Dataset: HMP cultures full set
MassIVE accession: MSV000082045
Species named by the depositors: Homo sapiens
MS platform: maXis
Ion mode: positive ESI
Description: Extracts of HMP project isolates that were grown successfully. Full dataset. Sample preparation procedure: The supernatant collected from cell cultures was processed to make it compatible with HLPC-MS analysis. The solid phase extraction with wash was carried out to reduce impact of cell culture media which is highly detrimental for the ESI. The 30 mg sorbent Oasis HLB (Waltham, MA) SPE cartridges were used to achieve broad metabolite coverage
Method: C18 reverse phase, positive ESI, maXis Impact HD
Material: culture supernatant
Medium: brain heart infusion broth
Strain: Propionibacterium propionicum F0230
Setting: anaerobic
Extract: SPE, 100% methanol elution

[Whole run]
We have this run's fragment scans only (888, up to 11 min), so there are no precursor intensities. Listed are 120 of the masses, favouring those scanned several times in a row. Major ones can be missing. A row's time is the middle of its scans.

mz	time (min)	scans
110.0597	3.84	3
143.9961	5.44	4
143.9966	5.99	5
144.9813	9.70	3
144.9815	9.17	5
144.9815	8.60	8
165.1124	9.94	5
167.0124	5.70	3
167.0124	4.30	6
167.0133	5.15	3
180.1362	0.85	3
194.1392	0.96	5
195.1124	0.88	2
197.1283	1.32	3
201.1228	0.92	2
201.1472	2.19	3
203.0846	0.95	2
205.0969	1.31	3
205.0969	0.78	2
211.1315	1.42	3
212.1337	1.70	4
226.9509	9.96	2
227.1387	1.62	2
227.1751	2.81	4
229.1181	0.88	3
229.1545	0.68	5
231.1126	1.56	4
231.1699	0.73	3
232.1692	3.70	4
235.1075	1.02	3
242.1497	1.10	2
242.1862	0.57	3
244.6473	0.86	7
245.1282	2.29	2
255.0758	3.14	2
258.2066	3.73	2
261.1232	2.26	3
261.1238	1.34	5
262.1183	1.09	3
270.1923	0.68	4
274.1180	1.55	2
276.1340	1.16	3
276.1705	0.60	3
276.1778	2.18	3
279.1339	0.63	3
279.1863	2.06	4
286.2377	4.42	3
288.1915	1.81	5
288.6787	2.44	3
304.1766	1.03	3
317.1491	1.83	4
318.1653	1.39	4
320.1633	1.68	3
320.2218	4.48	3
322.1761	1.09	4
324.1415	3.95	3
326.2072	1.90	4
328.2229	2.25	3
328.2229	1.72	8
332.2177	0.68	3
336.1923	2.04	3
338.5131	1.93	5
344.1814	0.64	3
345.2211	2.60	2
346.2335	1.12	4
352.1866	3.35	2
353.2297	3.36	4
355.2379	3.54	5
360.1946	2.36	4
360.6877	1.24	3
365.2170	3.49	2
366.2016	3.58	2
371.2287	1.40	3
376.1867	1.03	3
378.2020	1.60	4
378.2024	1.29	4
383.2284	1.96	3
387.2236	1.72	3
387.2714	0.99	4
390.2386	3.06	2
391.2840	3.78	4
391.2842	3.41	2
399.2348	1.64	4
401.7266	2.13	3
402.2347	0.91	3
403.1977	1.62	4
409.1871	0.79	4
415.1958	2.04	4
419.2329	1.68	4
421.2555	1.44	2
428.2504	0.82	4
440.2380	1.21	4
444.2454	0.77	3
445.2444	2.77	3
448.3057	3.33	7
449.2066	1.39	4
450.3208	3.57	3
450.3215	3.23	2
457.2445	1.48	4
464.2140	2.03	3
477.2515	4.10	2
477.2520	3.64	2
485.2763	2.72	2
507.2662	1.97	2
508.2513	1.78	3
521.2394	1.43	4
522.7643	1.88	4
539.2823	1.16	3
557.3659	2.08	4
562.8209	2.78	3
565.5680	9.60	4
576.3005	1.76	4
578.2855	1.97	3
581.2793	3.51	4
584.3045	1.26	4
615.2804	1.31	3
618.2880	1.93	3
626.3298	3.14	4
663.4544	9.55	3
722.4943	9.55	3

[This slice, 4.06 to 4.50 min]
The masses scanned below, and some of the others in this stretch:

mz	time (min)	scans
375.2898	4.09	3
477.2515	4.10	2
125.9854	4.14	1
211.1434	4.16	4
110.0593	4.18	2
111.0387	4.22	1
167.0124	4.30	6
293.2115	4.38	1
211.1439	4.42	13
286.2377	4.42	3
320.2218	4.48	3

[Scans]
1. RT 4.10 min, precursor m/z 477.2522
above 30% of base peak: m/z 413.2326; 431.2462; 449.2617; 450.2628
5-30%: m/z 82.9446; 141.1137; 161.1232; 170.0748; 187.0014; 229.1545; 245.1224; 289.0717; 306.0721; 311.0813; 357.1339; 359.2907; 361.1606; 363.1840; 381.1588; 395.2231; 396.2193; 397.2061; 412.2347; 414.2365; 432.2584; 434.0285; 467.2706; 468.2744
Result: Mass differences fit CH2O2 to 431.2462. Formula: undetermined. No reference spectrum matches.

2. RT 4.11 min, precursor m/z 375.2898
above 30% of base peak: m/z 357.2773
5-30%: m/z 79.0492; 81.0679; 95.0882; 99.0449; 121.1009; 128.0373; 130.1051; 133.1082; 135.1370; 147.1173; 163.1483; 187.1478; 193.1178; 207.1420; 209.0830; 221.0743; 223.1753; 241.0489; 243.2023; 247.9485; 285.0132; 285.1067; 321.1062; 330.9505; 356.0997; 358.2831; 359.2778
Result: Best ion formula, uncertain: C24H39O3+.
Peaks: m/z 121.1009 C9H13+ | m/z 147.1173 C11H15+ | m/z 163.1483 C12H19+ | m/z 187.1478 C14H19+ | m/z 357.2773 C24H37O2+

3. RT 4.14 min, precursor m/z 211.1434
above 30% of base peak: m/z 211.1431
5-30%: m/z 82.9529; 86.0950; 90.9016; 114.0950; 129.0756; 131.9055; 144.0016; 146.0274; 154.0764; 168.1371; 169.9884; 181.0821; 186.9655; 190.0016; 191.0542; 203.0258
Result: Composition C11H19N2O2+; not identified further. This scan alone may not settle the call.

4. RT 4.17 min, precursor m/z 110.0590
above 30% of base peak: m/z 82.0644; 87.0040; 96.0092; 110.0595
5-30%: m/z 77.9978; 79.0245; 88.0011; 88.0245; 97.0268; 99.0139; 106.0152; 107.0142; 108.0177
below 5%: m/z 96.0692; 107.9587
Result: Mass differences fit CO to 82.0644. Low-mass fragments fit 82.0644 C5H8N+. Formula: undetermined. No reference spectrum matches.

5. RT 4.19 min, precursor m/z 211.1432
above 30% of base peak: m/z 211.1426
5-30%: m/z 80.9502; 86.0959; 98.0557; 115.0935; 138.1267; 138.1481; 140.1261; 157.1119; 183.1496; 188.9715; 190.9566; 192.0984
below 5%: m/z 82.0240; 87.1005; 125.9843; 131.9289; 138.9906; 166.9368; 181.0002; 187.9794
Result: Composition C11H19N2O2+; not identified further. This scan alone may not settle the call.

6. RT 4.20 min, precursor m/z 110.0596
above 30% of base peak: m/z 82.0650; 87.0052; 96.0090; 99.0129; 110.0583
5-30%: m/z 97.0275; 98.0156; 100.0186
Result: Best ion formula, uncertain: C6H8NO+. Possibly formed in the source. Much of the strong signal is not assigned to this ion.

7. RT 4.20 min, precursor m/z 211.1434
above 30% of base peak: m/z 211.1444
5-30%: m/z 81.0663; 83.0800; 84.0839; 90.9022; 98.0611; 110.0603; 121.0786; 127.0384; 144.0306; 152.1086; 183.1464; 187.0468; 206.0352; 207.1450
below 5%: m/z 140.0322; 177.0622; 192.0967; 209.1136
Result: Composition C11H19N2O2+; not identified further. This scan alone may not settle the call.

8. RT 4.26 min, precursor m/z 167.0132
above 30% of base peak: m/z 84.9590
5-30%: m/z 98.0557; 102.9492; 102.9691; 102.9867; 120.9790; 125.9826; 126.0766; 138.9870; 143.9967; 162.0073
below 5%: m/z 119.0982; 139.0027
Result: Likely inorganic or metal-containing ion.

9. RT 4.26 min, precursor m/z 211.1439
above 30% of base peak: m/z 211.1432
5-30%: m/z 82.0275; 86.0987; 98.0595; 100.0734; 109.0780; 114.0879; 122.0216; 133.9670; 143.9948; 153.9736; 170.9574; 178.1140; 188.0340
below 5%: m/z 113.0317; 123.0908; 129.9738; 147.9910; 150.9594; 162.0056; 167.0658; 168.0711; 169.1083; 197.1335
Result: C11H19N2O2+; most likely C11H18N2O2 as [M+H]+. No structure assigned.

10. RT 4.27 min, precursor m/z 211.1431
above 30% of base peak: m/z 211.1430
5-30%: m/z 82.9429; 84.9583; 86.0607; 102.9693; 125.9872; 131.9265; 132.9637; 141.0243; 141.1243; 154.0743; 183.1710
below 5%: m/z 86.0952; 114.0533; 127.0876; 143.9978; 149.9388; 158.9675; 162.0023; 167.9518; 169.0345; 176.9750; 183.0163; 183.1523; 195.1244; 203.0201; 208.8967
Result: Composition C11H19N2O2+; not identified further. This scan alone may not settle the call.

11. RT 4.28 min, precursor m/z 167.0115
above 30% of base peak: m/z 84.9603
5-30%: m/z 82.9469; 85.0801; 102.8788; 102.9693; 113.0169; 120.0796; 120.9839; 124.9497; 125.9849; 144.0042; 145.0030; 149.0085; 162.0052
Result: Likely inorganic or metal-containing ion.

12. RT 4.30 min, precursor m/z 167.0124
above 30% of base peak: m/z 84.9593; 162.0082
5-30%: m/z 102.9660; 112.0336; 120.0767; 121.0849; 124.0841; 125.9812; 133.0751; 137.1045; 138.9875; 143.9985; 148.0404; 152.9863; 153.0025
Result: Likely inorganic or metal-containing ion.

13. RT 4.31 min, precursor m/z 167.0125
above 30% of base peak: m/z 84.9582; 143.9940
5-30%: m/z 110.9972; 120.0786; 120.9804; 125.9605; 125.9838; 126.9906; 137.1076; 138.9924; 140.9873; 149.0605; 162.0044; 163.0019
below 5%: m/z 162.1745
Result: Likely inorganic or metal-containing ion.

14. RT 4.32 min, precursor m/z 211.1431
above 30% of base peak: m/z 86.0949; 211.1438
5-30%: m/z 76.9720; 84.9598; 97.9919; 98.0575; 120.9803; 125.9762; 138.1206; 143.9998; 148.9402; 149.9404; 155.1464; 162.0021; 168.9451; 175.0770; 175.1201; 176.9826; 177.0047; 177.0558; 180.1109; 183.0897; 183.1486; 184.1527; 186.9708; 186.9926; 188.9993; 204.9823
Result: Composition C11H19N2O2+; not identified further. This scan alone may not settle the call. Much of the strong signal is not assigned to this ion.

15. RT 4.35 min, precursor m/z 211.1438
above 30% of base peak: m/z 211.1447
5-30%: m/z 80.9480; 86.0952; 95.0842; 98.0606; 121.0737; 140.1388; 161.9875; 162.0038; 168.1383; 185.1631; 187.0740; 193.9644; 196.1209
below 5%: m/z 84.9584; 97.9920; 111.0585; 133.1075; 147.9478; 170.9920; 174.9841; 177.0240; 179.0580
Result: Composition C11H19N2O2+; not identified further. This scan alone may not settle the call.

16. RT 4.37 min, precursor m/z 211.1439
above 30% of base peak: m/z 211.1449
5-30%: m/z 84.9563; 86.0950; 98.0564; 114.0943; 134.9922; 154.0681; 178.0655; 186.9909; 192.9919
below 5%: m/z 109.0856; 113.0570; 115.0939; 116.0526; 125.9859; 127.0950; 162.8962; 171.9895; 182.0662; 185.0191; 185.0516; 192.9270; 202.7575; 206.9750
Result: Best ion formula, uncertain: C11H19N2O2+.

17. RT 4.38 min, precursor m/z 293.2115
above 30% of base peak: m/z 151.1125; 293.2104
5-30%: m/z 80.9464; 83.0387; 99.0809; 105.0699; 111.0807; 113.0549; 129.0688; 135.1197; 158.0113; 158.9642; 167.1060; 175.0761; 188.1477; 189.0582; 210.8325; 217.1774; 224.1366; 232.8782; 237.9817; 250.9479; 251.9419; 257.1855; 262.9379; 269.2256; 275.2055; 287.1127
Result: Best ion formula, uncertain: C18H29O3+. This scan alone may not settle the call.

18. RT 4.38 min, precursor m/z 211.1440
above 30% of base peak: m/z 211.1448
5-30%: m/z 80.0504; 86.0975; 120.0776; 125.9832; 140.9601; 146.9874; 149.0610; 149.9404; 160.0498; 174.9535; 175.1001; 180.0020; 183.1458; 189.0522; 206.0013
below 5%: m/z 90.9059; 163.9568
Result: C11H19N2O2+; most likely C11H18N2O2 as [M+H]+. No structure assigned.

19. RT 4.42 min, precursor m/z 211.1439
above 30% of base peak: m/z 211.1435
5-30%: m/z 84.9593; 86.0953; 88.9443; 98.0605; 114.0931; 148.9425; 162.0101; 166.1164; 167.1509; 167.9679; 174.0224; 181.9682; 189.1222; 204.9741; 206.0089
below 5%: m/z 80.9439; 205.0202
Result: C11H19N2O2+; most likely C11H18N2O2 as [M+H]+. No structure assigned.

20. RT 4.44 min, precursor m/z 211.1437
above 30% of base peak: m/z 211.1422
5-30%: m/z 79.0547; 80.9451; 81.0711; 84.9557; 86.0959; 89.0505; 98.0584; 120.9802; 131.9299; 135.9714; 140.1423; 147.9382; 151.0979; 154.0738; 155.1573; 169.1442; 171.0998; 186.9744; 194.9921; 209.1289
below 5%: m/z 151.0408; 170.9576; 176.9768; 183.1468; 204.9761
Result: Composition C11H19N2O2+; not identified further.

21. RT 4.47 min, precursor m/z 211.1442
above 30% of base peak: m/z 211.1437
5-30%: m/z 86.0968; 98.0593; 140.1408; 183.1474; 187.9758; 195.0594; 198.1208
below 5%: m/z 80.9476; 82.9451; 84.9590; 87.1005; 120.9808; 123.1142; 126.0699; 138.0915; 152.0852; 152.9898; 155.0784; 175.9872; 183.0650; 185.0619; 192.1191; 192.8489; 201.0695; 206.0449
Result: Composition C11H19N2O2+; not identified further.

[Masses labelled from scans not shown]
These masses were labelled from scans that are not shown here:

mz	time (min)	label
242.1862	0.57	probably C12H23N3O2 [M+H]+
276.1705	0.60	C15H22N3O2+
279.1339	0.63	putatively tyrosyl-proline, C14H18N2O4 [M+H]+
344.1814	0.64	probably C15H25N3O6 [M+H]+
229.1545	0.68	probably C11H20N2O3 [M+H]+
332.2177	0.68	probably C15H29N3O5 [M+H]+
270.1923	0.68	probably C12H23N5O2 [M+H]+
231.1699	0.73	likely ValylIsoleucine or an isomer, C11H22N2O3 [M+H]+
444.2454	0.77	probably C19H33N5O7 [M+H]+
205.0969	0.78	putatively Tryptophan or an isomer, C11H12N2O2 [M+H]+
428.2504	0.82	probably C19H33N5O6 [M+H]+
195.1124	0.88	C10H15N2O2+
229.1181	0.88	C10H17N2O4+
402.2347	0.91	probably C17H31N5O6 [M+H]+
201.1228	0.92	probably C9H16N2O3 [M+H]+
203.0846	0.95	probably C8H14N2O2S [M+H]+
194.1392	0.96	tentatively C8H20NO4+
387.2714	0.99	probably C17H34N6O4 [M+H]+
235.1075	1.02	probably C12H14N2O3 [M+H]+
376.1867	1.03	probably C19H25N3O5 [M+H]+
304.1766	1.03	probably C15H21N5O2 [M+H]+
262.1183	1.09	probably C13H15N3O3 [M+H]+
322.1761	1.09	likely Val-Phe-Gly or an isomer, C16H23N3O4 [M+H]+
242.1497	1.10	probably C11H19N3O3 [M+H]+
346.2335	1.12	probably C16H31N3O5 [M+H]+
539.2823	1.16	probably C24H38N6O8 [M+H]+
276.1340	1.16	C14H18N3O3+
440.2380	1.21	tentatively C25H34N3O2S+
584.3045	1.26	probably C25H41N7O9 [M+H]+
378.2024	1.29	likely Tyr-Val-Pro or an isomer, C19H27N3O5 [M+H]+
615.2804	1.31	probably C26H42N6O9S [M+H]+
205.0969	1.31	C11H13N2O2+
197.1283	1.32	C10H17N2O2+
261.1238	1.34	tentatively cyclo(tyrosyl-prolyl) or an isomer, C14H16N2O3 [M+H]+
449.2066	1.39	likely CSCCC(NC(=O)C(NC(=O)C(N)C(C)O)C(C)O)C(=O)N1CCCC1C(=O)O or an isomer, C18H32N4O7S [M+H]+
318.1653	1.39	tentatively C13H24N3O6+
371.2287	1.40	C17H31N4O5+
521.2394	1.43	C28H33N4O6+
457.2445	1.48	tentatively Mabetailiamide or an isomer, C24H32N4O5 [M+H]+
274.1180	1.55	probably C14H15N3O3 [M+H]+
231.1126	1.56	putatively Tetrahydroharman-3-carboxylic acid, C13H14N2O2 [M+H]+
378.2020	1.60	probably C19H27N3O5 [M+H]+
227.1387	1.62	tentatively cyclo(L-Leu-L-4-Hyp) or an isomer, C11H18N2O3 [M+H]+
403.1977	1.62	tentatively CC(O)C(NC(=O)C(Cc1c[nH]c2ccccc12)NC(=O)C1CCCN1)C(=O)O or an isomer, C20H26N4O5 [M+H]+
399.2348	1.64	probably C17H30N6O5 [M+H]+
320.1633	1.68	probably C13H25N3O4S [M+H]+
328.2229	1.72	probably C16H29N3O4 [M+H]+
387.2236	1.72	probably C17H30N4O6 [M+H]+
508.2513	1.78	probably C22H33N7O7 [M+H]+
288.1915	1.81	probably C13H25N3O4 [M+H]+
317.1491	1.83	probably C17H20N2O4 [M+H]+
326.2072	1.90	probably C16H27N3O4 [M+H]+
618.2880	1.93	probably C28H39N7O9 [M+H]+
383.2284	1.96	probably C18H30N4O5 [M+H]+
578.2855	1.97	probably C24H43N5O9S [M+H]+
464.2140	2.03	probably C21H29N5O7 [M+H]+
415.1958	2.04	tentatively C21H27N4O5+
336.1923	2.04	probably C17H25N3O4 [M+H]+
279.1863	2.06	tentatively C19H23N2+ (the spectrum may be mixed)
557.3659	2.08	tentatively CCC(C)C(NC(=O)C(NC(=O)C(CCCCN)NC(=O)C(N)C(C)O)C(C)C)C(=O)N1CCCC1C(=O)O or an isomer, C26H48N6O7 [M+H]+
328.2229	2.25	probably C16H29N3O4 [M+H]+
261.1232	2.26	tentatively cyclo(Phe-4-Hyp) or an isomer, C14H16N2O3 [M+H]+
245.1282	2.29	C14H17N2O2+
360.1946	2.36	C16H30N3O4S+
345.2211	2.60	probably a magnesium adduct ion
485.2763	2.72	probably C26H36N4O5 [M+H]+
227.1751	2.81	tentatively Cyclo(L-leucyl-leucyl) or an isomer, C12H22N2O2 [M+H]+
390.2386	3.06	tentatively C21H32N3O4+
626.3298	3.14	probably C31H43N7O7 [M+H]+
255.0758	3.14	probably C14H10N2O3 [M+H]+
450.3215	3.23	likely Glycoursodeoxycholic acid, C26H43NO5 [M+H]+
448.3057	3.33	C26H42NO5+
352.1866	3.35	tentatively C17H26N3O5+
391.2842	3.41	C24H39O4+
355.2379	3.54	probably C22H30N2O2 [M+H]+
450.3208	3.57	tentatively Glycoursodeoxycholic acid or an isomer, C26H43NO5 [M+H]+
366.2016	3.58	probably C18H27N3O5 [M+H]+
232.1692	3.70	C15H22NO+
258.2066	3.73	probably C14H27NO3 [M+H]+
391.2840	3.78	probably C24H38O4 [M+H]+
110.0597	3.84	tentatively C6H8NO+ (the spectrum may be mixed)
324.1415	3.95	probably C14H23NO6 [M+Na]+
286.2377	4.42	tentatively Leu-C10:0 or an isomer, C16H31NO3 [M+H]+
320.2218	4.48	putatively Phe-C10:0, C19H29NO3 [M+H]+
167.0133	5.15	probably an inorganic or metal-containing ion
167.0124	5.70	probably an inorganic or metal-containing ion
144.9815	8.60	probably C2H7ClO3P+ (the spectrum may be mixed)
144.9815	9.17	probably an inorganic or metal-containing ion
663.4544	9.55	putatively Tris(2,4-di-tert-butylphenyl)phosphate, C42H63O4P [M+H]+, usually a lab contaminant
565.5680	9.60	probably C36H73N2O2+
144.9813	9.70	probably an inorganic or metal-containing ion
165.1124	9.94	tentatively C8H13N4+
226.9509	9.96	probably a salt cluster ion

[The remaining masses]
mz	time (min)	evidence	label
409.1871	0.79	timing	probably [2M+H]+ of the molecule that gives 205.0969 (putatively Tryptophan or an isomer)
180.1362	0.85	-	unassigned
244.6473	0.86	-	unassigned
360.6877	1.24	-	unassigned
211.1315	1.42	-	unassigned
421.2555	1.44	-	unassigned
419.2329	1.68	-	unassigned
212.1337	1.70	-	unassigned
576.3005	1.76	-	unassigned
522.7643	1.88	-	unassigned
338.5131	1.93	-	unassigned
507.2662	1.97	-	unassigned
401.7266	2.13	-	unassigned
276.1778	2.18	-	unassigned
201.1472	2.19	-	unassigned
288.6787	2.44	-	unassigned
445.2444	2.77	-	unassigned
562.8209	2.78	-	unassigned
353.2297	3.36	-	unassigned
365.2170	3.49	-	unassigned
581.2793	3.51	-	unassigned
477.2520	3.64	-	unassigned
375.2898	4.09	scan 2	tentatively C24H39O3+
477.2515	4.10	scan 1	unassigned
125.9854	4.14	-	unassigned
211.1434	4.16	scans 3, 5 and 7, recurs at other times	probably C11H19N2O2+ (perhaps background, or a peak's tail)
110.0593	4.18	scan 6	tentatively C6H8NO+ (the spectrum may be mixed)
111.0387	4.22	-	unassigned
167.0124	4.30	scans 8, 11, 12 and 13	probably an inorganic or metal-containing ion
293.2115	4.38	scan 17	tentatively C18H29O3+
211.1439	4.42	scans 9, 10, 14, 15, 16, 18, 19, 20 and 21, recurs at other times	probably C11H18N2O2 [M+H]+ (perhaps background, or a peak's tail)
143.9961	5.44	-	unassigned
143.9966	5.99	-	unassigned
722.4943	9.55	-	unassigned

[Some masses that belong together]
- At 0.78 min, 2 masses probably come from one molecule, putatively Tryptophan or an isomer (C11H12N2O2): 205.0969 [M+H]+ and 409.1871 [2M+H]+.